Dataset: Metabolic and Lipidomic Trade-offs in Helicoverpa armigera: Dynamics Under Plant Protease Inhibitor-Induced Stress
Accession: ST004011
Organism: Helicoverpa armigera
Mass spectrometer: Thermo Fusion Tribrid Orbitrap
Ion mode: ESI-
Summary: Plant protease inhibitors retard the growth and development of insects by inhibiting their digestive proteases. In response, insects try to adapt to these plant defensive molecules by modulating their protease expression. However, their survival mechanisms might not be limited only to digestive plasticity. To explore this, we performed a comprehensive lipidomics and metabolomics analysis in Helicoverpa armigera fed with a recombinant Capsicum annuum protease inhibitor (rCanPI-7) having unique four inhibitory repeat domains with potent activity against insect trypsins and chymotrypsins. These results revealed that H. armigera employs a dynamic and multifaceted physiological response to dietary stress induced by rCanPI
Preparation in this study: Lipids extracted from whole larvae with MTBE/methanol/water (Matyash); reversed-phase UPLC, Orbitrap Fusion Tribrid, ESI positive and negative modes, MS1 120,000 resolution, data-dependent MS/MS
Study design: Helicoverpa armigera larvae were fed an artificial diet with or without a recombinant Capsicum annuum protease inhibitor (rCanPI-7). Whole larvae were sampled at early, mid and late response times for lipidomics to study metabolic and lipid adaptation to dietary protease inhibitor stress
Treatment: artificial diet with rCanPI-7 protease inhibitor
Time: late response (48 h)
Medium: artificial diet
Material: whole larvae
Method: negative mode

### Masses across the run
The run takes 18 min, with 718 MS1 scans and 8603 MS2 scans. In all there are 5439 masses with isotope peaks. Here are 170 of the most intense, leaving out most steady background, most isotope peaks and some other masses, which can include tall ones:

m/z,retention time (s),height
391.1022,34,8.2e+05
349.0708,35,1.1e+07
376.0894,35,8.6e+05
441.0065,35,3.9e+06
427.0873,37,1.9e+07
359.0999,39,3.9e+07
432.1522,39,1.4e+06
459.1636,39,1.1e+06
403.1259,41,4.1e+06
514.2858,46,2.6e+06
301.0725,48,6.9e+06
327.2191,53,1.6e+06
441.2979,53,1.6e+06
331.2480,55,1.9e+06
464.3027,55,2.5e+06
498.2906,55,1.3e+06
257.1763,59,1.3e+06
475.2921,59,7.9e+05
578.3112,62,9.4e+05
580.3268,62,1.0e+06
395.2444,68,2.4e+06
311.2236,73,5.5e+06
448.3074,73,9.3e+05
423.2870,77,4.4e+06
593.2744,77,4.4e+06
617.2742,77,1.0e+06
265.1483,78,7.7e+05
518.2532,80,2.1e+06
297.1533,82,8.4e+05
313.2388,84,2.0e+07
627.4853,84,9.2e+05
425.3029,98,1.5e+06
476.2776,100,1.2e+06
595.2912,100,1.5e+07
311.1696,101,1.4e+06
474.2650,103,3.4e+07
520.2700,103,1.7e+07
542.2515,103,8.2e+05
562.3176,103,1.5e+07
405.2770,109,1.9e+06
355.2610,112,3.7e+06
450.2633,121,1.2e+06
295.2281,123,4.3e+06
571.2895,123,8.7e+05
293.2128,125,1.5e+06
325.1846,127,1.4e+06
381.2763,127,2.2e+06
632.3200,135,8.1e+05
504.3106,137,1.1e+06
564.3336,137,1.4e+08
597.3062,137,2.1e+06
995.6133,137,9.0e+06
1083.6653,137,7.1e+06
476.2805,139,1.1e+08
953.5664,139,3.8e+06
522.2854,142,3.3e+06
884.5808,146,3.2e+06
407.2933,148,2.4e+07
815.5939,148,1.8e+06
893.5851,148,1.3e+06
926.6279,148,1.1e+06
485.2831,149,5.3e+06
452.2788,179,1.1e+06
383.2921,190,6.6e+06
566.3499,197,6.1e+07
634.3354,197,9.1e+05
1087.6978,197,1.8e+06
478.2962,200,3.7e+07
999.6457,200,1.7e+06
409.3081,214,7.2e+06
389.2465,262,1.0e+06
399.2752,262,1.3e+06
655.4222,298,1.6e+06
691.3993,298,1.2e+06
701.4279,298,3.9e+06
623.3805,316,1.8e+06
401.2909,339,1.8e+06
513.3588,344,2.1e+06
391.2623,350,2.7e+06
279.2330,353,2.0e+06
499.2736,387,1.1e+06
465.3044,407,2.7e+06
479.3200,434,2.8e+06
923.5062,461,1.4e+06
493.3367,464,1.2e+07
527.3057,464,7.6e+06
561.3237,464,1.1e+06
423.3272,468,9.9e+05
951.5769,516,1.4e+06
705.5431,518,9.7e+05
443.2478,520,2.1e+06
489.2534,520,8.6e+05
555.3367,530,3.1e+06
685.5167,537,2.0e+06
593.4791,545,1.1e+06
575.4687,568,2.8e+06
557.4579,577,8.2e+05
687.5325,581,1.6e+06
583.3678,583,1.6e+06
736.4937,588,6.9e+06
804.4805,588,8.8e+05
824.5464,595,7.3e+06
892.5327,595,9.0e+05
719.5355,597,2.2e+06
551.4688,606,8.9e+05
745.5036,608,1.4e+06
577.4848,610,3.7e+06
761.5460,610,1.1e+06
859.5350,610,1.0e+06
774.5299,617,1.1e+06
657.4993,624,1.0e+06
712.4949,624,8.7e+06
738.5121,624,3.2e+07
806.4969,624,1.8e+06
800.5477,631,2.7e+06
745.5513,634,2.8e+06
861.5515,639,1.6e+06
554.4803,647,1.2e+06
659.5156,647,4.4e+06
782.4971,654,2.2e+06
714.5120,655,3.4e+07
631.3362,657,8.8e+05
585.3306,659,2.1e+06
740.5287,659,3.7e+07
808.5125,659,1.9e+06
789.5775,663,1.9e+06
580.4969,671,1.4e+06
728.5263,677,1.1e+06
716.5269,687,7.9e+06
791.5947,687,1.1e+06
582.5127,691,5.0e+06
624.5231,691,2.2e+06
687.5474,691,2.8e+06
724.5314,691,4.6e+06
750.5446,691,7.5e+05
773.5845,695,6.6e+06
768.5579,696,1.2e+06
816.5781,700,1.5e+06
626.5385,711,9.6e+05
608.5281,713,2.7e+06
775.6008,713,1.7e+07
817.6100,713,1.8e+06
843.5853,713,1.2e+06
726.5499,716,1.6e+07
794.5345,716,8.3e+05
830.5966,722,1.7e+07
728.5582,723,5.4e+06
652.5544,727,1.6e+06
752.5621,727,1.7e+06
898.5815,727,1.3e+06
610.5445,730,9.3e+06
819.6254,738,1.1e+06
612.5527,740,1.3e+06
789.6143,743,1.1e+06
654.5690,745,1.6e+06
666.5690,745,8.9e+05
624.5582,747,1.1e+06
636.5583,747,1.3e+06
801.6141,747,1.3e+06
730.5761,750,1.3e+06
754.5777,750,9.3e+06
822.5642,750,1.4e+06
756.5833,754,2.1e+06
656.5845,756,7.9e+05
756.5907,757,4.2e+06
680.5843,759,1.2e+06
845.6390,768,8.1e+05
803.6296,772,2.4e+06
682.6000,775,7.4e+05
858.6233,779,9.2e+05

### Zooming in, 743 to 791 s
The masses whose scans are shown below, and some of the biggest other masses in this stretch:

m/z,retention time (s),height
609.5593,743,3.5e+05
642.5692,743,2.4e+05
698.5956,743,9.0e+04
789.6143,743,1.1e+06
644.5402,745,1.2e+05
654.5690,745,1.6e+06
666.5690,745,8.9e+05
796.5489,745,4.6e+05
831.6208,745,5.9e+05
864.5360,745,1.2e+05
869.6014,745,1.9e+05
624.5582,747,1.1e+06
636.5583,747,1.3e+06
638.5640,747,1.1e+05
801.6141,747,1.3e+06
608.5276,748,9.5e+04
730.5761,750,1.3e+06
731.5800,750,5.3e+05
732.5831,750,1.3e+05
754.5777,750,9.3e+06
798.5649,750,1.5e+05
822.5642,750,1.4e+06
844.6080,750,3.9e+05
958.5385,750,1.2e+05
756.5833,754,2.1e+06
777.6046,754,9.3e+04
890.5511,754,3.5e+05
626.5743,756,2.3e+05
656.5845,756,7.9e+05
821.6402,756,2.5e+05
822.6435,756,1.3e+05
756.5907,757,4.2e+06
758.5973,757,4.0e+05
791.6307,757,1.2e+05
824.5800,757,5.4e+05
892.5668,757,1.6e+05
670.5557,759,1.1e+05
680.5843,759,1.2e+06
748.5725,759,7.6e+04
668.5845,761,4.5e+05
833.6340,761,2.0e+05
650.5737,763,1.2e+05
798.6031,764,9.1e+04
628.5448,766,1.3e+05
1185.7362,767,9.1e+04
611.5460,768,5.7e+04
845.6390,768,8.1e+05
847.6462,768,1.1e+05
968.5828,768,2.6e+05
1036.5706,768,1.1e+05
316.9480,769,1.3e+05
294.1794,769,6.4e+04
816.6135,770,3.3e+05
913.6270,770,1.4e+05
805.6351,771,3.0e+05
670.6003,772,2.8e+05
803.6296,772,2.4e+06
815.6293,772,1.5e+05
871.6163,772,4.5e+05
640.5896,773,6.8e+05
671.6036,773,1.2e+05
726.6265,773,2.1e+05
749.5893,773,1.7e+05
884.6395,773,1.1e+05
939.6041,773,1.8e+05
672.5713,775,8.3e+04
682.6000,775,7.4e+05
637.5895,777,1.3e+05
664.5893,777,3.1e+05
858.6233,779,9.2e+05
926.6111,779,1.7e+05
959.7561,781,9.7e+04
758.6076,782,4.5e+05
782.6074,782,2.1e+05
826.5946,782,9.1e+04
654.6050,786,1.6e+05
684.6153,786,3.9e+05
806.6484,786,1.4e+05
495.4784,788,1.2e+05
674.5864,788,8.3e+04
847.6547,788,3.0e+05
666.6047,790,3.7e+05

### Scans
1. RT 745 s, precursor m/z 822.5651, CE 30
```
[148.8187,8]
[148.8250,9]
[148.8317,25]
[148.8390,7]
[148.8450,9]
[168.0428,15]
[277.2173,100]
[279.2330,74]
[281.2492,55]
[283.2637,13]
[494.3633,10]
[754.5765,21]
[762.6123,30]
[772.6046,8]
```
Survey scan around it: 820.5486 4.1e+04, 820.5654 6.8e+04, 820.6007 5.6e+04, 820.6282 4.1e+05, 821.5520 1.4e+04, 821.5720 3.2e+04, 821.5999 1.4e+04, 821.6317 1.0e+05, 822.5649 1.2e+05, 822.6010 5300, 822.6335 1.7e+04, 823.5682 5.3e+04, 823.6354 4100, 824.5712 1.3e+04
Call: Likely the lipid PE O-38:3 (C43H82NO7P, [M-H+HCOONa]-). This ion alone may not settle the call.
Peaks:
m/z 277.2173 C18H29O2-
m/z 279.2330 C18H31O2-
m/z 281.2492 C18H33O2-
m/z 283.2637 C18H35O2-

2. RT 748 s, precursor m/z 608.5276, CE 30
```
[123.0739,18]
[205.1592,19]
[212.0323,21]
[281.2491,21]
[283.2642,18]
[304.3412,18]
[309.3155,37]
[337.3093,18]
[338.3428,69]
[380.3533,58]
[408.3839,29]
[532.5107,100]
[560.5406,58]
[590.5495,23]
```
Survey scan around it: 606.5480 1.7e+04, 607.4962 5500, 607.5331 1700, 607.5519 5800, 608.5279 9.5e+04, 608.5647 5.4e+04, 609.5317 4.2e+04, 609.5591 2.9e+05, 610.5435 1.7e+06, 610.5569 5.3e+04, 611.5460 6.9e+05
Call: Ion formula probably C37H70NO5-.
Peaks:
m/z 205.1592 C14H21O-
m/z 281.2491 C18H33O2-
m/z 283.2642 C18H35O2-
m/z 309.3155 C21H41O-
m/z 337.3093 C22H41O2-
m/z 338.3428 C22H44NO-
m/z 380.3533 C24H46NO2-
m/z 408.3839 C26H50NO2-
m/z 532.5107 C35H66NO2- loss of C2H4O3

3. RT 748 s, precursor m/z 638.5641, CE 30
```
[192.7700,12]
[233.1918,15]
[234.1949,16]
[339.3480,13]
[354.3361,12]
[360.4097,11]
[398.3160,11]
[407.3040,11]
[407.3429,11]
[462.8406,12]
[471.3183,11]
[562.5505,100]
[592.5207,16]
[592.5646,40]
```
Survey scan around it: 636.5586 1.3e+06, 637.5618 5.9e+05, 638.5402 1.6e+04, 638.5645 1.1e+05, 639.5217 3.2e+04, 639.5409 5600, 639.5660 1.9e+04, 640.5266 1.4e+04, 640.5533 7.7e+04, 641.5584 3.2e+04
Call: Ion formula probably C39H74NO5-. The selected precursor is its M+2 isotope peak.

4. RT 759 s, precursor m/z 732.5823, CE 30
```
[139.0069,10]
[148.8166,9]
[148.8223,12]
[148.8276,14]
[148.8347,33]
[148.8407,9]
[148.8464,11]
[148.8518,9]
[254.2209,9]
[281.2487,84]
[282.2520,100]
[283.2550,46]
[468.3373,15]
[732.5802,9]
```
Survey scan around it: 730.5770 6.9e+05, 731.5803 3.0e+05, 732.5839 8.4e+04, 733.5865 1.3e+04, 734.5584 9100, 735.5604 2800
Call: Ion formula probably C41H81NO7P-. The selected precursor is its M+2 isotope peak.

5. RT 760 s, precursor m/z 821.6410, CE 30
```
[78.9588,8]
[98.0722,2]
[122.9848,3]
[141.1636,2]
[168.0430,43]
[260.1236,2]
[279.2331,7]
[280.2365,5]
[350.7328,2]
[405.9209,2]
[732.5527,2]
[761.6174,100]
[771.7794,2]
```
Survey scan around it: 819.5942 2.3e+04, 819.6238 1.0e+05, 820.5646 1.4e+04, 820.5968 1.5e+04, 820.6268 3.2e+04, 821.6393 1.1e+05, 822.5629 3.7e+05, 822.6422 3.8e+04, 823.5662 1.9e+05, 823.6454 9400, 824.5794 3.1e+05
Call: Likely the lipid SM 38:0;O3 (C43H89N2O7P, [M+HCOO]-).
Peaks:
m/z 78.9588 O3P-
m/z 168.0430 C4H11NO4P-
m/z 279.2331 C18H31O2-
m/z 761.6174 C42H86N2O7P- loss of C2H4O2

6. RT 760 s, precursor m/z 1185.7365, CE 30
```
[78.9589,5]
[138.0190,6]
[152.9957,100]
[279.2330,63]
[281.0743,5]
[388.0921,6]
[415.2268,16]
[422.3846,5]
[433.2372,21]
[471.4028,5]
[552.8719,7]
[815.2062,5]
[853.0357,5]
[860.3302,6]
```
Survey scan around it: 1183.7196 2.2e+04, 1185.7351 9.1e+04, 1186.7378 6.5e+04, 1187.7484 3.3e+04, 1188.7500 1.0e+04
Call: Likely formula C63H112O16P2 ([M-H]-, ion C63H111O16P2-).
Peaks:
m/z 78.9589 O3P-
m/z 152.9957 C3H6O5P-
m/z 279.2330 C18H31O2-

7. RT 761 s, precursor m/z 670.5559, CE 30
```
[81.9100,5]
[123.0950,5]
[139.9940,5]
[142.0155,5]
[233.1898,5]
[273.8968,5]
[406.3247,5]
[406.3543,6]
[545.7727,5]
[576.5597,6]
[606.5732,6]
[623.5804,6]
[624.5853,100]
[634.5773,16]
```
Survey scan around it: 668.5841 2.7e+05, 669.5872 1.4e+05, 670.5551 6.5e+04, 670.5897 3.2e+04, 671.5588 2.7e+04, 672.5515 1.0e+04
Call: Ion formula C39H77NO5P-; adduct and structure open. This ion alone may not settle the call. Much of the strong signal is not assigned to this ion.

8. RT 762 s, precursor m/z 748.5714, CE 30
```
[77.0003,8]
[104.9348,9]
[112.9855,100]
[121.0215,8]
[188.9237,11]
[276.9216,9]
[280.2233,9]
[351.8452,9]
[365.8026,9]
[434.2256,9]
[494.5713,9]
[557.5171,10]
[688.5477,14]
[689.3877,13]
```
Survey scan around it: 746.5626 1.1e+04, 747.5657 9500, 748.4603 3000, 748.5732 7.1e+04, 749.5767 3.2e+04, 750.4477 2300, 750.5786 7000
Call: Ion formula probably C42H79NNaO8-. This ion alone may not settle the call.
Peaks:
m/z 77.0003 C3H2NaO-
m/z 112.9855 C2H2NaO4-
m/z 557.5171 C34H69O5-
m/z 688.5477 C40H75NNaO6- loss of C2H4O2

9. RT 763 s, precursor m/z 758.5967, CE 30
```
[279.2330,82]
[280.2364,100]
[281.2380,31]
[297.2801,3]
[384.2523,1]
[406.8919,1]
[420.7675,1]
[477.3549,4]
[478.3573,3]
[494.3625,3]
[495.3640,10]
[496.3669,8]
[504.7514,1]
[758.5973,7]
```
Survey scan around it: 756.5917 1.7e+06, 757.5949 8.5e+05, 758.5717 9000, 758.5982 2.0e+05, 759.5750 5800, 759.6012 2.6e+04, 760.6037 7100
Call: Ion formula probably C43H83NO7P-. The selected precursor is its M+2 isotope peak.

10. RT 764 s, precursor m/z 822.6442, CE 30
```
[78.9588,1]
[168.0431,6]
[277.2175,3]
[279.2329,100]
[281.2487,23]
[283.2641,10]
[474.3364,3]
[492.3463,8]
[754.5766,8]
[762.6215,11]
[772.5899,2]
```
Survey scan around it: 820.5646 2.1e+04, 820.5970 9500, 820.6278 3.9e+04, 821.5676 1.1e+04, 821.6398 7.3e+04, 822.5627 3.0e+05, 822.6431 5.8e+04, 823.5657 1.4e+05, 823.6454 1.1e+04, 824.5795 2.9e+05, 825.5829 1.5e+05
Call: Tentatively the lipid SM 38:0;O3 (C43H89N2O7P, [M+HCOO]-). The selected precursor is its M+1 isotope peak. The spectrum may be mixed.

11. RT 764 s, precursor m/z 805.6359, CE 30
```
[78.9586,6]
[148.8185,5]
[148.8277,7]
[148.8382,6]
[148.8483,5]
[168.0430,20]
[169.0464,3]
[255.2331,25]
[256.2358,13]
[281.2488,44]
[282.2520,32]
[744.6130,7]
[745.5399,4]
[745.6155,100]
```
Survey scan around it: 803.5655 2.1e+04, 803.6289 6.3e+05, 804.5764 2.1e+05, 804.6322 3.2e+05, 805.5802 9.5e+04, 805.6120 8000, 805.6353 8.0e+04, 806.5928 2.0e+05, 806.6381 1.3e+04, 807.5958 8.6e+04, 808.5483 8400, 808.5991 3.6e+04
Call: Likely the lipid SM 38:1;O2 (C43H87N2O6P, [M+HCOO]-). The selected precursor is its M+2 isotope peak. The spectrum may be mixed.

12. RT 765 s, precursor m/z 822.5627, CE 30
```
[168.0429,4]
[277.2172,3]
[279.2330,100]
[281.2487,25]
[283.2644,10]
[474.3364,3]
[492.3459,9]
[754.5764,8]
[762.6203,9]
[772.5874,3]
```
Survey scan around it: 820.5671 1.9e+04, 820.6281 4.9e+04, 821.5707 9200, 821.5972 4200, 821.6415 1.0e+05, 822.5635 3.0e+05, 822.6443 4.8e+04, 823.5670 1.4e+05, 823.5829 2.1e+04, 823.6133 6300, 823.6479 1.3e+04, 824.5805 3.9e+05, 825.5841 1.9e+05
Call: Tentatively the lipid PE O-38:3 (C43H82NO7P, [M-H+HCOONa]-). This ion alone may not settle the call.
Peaks:
m/z 279.2330 C18H31O2-
m/z 281.2487 C18H33O2-
m/z 283.2644 C18H35O2-

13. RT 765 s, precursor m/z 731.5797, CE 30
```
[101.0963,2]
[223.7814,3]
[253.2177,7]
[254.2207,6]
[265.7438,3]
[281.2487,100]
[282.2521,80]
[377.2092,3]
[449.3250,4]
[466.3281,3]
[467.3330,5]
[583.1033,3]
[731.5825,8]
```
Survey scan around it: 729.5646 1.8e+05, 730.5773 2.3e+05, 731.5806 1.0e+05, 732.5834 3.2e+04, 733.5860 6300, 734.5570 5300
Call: Likely the lipid PE O-36:1 (C41H82NO7P, [M-H]-). The selected precursor is its M+1 isotope peak.

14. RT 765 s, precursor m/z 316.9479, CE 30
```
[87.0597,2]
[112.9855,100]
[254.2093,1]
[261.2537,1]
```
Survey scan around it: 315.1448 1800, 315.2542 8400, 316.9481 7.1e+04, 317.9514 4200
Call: Likely inorganic or metal-containing ion.

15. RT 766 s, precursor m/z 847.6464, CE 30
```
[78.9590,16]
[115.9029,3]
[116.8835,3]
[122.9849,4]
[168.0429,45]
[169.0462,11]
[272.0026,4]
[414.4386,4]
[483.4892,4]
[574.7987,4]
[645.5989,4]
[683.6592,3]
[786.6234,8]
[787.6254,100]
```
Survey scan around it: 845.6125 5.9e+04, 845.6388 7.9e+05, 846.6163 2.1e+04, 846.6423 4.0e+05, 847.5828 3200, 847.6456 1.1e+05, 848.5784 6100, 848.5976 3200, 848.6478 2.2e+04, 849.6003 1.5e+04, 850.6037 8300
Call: Tentatively the lipid SM 40:2;O3 (C45H89N2O7P, [M+HCOO]-). The selected precursor is its M+2 isotope peak.

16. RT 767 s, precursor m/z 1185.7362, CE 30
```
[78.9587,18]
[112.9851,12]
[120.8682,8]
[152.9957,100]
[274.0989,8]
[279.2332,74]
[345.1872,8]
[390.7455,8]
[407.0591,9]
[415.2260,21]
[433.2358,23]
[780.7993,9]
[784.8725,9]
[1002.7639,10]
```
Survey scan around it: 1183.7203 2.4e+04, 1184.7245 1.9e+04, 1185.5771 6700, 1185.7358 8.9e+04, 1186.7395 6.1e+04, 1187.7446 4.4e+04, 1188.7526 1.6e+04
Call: Likely formula C63H112O16P2 ([M-H]-, ion C63H111O16P2-).
Peaks:
m/z 78.9587 O3P-
m/z 152.9957 C3H6O5P-
m/z 279.2332 C18H31O2-
m/z 345.1872 C24H25O2-

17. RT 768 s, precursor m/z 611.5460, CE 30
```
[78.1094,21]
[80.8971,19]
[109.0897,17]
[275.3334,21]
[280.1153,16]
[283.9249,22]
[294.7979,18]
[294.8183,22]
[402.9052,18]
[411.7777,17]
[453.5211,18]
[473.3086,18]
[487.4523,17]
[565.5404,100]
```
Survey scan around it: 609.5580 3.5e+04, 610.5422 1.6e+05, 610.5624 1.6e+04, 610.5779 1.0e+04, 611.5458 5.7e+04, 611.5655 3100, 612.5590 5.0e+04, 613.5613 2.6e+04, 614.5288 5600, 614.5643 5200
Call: Ion formula C37H72NO5-; adduct and structure open. The selected precursor is its M+1 isotope peak.

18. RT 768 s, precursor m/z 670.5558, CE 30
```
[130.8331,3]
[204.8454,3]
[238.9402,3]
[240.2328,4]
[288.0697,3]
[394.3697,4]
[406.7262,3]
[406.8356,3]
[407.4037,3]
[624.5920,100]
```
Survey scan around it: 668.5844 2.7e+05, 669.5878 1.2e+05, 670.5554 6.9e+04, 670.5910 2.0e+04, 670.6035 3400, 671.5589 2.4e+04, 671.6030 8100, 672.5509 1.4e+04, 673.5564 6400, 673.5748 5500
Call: Likely inorganic or metal-containing ion.

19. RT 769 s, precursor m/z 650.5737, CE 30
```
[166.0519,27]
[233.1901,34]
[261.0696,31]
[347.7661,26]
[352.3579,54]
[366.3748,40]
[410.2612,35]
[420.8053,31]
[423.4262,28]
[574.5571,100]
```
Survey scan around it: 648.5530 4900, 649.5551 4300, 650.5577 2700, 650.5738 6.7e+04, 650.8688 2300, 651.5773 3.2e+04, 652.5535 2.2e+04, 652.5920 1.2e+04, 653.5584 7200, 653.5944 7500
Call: Ion formula probably C40H76NO5-.
Peaks:
m/z 166.0519 C8H8NO3-
m/z 233.1901 C16H25O-
m/z 352.3579 C23H46NO-
m/z 366.3748 C24H48NO-
m/z 574.5571 C38H72NO2- loss of C2H4O3

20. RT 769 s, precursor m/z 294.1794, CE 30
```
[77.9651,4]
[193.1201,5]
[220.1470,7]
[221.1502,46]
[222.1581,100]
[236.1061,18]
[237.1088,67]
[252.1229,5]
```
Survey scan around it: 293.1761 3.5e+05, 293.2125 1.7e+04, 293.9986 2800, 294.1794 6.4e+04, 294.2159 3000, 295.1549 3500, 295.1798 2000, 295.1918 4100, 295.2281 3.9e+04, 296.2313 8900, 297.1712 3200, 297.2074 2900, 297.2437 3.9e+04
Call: Ion formula C17H25O4-; adduct and structure open. The selected precursor is its M+1 isotope peak.

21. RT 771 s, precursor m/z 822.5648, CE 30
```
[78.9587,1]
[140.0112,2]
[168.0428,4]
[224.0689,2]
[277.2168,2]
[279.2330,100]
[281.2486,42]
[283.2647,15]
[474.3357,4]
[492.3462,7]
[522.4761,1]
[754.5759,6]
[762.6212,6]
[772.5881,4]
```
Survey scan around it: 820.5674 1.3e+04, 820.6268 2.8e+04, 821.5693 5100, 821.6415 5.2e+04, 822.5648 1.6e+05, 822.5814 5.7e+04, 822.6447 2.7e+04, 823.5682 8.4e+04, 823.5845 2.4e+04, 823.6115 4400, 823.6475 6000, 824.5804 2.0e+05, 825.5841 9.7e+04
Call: Tentatively the lipid PE O-38:3 (C43H82NO7P, [M-H+HCOONa]-). This ion alone may not settle the call.
Peaks:
m/z 279.2330 C18H31O2-
m/z 281.2486 C18H33O2-
m/z 283.2647 C18H35O2-

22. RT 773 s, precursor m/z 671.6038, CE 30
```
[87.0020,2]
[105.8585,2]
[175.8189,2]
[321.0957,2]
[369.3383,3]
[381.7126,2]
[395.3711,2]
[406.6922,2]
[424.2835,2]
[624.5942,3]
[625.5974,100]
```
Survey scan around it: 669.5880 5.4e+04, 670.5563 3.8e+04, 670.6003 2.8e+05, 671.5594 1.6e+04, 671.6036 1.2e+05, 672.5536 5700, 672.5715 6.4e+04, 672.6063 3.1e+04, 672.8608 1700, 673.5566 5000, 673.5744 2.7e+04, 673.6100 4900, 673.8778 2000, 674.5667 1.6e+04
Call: Likely inorganic or metal-containing ion.

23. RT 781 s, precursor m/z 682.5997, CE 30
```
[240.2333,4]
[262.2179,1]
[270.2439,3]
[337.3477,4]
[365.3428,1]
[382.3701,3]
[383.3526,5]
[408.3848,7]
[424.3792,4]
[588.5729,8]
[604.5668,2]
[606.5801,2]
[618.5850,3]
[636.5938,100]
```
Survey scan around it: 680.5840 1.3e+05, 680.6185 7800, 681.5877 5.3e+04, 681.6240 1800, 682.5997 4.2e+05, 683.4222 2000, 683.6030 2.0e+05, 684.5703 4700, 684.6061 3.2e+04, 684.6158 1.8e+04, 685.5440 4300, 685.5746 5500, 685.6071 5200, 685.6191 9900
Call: Ion formula C41H80NO6-; adduct and structure open.
Peaks:
m/z 337.3477 C23H45O-
m/z 383.3526 C24H47O3-
m/z 408.3848 C26H50NO2-
m/z 588.5729 C39H74NO2- loss of C2H6O4
m/z 636.5938 C40H78NO4- loss of CH2O2

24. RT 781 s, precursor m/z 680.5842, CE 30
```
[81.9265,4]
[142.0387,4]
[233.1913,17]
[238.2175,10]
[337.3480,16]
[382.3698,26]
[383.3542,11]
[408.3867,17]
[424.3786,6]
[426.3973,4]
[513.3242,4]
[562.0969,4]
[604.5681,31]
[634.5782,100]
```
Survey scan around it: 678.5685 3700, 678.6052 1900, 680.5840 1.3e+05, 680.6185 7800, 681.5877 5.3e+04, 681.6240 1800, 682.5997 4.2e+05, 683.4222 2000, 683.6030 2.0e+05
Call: Ion formula C41H78NO6-; adduct and structure open. Likely class: Fatty Acyls.
Peaks:
m/z 233.1913 C16H25O-
m/z 238.2175 C15H28NO-
m/z 337.3480 C23H45O-
m/z 382.3698 C24H48NO2-
m/z 383.3542 C24H47O3-
m/z 408.3867 C26H50NO2-
m/z 424.3786 C26H50NO3-
m/z 604.5681 C39H74NO3- loss of C2H4O3
m/z 634.5782 C40H76NO4- loss of CH2O2

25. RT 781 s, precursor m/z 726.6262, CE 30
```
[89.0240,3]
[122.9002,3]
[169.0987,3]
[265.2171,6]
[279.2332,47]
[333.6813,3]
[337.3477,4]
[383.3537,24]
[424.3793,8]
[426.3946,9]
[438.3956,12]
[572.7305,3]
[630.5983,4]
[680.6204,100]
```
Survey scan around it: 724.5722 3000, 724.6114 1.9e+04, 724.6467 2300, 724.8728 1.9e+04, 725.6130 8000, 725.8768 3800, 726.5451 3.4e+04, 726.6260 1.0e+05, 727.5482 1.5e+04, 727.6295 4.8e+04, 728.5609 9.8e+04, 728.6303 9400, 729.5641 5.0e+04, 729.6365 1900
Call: Ion formula C43H84NO7-; adduct and structure open. Likely class: Sphingolipids.
Peaks:
m/z 265.2171 C17H29O2-
m/z 279.2332 C18H31O2-
m/z 337.3477 C23H45O-
m/z 383.3537 C24H47O3-
m/z 424.3793 C26H50NO3-
m/z 426.3946 C26H52NO3-
m/z 438.3956 C27H52NO3-
m/z 680.6204 C42H82NO5- loss of CH2O2

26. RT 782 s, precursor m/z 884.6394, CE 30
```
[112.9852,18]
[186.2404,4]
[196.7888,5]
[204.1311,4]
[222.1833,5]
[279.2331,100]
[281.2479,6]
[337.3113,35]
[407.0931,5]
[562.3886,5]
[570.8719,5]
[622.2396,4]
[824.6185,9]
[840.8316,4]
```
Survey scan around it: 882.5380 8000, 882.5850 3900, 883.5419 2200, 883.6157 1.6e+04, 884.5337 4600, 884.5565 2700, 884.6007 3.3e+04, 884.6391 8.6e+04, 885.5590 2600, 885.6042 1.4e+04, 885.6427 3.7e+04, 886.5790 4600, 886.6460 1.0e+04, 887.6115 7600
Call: Level 3: PC 18:2_22:1 | C48H90NO8P | [M+HCOO]-.
Peaks:
m/z 279.2331 C18H31O2-
m/z 281.2479 C18H33O2-
m/z 337.3113 C22H41O2-
m/z 562.3886 C29H57NO7P-
m/z 824.6185 C47H87NO8P- loss of C2H4O2

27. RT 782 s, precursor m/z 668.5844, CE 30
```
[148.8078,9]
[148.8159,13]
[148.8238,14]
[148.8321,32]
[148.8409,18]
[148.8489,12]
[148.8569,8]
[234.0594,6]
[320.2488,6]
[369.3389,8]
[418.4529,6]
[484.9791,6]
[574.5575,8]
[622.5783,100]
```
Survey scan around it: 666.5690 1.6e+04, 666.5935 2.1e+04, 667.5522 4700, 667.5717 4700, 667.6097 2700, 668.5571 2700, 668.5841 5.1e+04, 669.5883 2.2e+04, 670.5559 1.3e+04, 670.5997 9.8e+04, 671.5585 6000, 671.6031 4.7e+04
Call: Ion formula C40H78NO6-; adduct and structure open.
Peaks:
m/z 369.3389 C23H45O3-
m/z 574.5575 C38H72NO2- loss of C2H6O4
m/z 622.5783 C39H76NO4- loss of CH2O2

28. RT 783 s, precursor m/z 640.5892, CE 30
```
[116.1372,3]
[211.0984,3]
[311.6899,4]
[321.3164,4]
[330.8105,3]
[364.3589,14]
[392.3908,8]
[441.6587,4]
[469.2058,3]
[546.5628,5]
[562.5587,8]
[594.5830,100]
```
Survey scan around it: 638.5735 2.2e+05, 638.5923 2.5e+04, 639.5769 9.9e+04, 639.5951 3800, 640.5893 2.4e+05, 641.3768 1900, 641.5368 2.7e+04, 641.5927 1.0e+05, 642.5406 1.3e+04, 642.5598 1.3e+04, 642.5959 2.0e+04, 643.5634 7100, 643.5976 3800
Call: Ion formula C39H78NO5-; adduct and structure open. Likely class: Sphingolipids.
Peaks:
m/z 364.3589 C24H46NO-
m/z 392.3908 C26H50NO-
m/z 546.5628 C37H72NO- loss of C2H6O4
m/z 562.5587 C37H72NO2- loss of C2H6O3
m/z 594.5830 C38H76NO3- loss of CH2O2

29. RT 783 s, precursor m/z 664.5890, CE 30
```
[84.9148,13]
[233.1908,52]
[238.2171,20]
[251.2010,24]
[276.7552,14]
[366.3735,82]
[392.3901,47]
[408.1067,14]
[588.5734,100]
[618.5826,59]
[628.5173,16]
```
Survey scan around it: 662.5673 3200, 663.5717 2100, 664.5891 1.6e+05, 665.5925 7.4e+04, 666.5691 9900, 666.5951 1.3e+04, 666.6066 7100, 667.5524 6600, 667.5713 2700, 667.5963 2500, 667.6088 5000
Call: Ion formula C41H78NO5-; adduct and structure open.
Peaks:
m/z 233.1908 C16H25O-
m/z 238.2171 C15H28NO-
m/z 251.2010 C16H27O2-
m/z 366.3735 C24H48NO-
m/z 392.3901 C26H50NO-
m/z 588.5734 C39H74NO2- loss of C2H4O3
m/z 618.5826 C40H76NO3- loss of CH2O2

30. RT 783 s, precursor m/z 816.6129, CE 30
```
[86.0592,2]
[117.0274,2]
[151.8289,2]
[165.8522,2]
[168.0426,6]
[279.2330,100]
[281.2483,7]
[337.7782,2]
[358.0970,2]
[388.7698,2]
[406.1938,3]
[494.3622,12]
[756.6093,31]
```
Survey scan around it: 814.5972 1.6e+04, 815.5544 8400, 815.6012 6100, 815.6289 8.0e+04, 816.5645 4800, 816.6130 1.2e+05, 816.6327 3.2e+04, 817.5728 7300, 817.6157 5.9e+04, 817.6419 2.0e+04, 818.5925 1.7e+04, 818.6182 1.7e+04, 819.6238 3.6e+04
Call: Ion formula C45H87NO9P-; adduct and structure open. Likely class: Glycerophospholipids.
Peaks:
m/z 168.0426 C4H11NO4P-
m/z 279.2330 C18H31O2-
m/z 281.2483 C18H33O2-
m/z 494.3622 C25H53NO6P-

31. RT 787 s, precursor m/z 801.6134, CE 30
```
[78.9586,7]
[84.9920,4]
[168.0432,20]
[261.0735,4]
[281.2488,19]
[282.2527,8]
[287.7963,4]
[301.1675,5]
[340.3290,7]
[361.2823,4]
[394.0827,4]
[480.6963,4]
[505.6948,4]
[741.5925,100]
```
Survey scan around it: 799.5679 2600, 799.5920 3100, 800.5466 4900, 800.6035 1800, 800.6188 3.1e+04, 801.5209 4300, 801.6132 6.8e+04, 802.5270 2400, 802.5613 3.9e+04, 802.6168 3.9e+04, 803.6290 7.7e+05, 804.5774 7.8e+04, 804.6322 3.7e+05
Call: SM 38:2;O2, C43H85N2O6P, [M+HCOO]-; sphingomyelin by its class-specific fragments.
Peaks:
m/z 78.9586 O3P-
m/z 168.0432 C4H11NO4P-
m/z 281.2488 C18H33O2-
m/z 741.5925 C42H82N2O6P- loss of C2H4O2

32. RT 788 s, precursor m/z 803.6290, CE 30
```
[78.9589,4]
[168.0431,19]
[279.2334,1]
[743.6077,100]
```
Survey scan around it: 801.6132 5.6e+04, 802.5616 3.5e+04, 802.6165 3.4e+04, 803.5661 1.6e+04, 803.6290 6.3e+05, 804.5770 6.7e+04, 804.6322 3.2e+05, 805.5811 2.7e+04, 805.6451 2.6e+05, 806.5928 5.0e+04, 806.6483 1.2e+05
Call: Lipid SM 38:1;O2 (C43H87N2O6P, [M+HCOO]-); chains and positions are not fixed.
Peaks:
m/z 168.0431 C4H11NO4P-
m/z 743.6077 C42H84N2O6P- loss of C2H4O2

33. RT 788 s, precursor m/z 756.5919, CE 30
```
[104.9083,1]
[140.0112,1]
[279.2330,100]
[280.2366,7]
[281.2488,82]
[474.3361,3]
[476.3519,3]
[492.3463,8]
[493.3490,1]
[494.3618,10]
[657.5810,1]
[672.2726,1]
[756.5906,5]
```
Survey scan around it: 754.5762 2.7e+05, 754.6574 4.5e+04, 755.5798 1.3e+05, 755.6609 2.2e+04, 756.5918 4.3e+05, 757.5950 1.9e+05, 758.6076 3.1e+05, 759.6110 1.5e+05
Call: Ion formula C43H83NO7P-; adduct and structure open.
Peaks:
m/z 279.2330 C18H31O2-
m/z 281.2488 C18H33O2-
m/z 492.3463 C25H51NO6P-
m/z 494.3618 C25H53NO6P-
m/z 756.5906 C43H83NO7P- (precursor)

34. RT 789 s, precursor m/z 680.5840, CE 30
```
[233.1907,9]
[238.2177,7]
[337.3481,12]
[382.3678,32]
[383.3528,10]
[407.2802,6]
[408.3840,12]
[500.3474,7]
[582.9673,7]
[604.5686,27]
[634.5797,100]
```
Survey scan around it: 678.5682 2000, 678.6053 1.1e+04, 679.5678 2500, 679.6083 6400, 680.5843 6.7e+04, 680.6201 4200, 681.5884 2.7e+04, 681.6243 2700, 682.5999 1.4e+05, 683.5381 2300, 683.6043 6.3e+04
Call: Ion formula C41H78NO6-; adduct and structure open. Likely class: Fatty Acyls.
Peaks:
m/z 233.1907 C16H25O-
m/z 238.2177 C15H28NO-
m/z 337.3481 C23H45O-
m/z 382.3678 C24H48NO2-
m/z 383.3528 C24H47O3-
m/z 408.3840 C26H50NO2-
m/z 604.5686 C39H74NO3- loss of C2H4O3
m/z 634.5797 C40H76NO4- loss of CH2O2

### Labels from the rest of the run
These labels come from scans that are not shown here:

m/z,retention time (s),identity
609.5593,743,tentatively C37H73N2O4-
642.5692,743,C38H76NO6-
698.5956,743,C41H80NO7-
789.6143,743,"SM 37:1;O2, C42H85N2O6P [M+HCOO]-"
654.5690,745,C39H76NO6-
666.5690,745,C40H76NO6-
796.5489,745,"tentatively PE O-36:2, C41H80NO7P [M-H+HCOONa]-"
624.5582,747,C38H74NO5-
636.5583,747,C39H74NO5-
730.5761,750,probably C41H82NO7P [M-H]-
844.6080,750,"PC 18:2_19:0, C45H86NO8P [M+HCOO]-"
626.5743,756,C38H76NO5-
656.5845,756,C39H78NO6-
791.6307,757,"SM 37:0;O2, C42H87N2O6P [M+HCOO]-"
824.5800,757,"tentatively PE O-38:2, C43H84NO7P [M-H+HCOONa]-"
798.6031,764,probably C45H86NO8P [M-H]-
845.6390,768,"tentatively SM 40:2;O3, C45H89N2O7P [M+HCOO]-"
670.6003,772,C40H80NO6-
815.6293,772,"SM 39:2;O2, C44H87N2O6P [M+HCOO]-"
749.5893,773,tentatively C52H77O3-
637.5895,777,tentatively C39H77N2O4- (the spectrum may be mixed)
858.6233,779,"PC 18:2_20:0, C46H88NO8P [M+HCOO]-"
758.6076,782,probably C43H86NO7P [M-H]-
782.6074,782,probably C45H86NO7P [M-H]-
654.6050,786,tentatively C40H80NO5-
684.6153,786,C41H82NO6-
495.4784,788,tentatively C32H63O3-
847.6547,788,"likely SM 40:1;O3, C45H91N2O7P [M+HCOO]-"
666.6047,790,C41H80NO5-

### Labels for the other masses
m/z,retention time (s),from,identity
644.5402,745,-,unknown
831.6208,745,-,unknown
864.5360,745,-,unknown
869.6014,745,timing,probably [M+HCOO+HCOONa]- of the molecule that gives 801.6141 (SM 38:2;O2)
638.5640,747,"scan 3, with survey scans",probably an isotope peak of 636.5583
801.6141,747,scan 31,"SM 38:2;O2, C43H85N2O6P [M+HCOO]-"
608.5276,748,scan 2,tentatively C37H70NO5-
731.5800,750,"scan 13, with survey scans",probably an isotope peak of 730.5761
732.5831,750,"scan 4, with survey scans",probably an isotope peak of 730.5761
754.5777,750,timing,probably [M-H]- of the molecule that gives 822.5642 (likely PE O-38:3)
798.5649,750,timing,probably [M-H+HCOONa]- of the molecule that gives 730.5761 (C41H82NO7P)
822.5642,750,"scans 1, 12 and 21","likely PE O-38:3, C43H82NO7P [M-H+HCOONa]-"
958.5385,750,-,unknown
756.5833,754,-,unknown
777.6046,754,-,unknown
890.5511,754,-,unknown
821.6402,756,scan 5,"likely SM 38:0;O3, C43H89N2O7P [M+HCOO]-"
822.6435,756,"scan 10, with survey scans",probably an isotope peak of 821.6402
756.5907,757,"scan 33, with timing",probably [M-H]- of the molecule that gives 824.5800 (tentatively PE O-38:2)
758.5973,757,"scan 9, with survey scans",probably an isotope peak of 756.5907
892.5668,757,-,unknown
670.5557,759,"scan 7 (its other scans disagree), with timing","probably C39H77NO5P- (the spectrum may be mixed), though it may just be [M+Cl]- of the molecule that gives 680.5843 (C40H77NO4)"
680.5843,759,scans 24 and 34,"C41H78NO6-, which with 748.5725 fits [M+HCOO]- of C40H77NO4"
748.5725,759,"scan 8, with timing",probably [M+HCOO+HCOONa]- of the molecule that gives 680.5843 (C40H77NO4)
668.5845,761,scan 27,C40H78NO6-
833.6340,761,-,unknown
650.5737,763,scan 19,tentatively C40H76NO5-
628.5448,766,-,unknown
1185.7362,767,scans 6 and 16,probably C63H112O16P2 [M-H]-
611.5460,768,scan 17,perhaps an isotope peak of C37H72NO5-
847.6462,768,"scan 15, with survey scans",probably an isotope peak of 845.6390
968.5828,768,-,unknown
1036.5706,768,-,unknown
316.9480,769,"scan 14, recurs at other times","probably an inorganic or metal-containing ion (perhaps background, or a peak's tail)"
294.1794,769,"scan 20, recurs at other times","perhaps an isotope peak of C17H25O4- (perhaps background, or a peak's tail)"
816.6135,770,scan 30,C45H87NO9P-
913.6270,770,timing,probably [M+HCOO+HCOONa]- of the molecule that gives 845.6390 (tentatively SM 40:2;O3)
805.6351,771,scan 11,perhaps an isotope peak of C44H88N2O8P-
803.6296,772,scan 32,"SM 38:1;O2, C43H87N2O6P [M+HCOO]-"
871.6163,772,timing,probably [M+HCOO+HCOONa]- of the molecule that gives 803.6296 (SM 38:1;O2)
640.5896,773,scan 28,C39H78NO5-
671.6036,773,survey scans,probably an isotope peak of 670.6003
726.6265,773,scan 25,C43H84NO7-
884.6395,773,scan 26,"PC 18:2_22:1, C48H90NO8P [M+HCOO]-"
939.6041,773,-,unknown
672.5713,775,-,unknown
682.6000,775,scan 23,C41H80NO6-
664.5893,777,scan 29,C41H78NO5-
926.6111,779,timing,probably [M+HCOO+HCOONa]- of the molecule that gives 858.6233 (PC 18:2_20:0)
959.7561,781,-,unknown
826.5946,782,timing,probably [M-H+HCOONa]- of the molecule that gives 758.6076 (C43H86NO7P)
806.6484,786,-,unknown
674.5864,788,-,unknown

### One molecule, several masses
- At 747 s, 2 masses probably come from one molecule, SM 38:2;O2 (C43H85N2O6P): 801.6141 [M+HCOO]- and 869.6014 [M+HCOO+HCOONa]-.
- At 750 s, 2 masses probably come from one molecule, likely PE O-38:3 (C43H82NO7P): 822.5642 [M-H+HCOONa]- and 754.5777 [M-H]-.
- At 750 s, 2 masses probably come from one molecule, C41H82NO7P: 730.5761 [M-H]- and 798.5649 [M-H+HCOONa]-.
- At 757 s, 2 masses probably come from one molecule, tentatively PE O-38:2 (C43H84NO7P): 824.5800 [M-H+HCOONa]- and 756.5907 [M-H]-.
- At 759 s, 2 masses probably come from one molecule, C40H77NO4: 680.5843 [M+HCOO]- and 748.5725 [M+HCOO+HCOONa]-.
- At 768 s, 2 masses probably come from one molecule, tentatively SM 40:2;O3 (C45H89N2O7P): 845.6390 [M+HCOO]- and 913.6270 [M+HCOO+HCOONa]-.
- At 772 s, 2 masses probably come from one molecule, SM 38:1;O2 (C43H87N2O6P): 803.6296 [M+HCOO]- and 871.6163 [M+HCOO+HCOONa]-.
- At 779 s, 2 masses probably come from one molecule, PC 18:2_20:0 (C46H88NO8P): 858.6233 [M+HCOO]- and 926.6111 [M+HCOO+HCOONa]-.
- At 782 s, 2 masses probably come from one molecule, C43H86NO7P: 758.6076 [M-H]- and 826.5946 [M-H+HCOONa]-.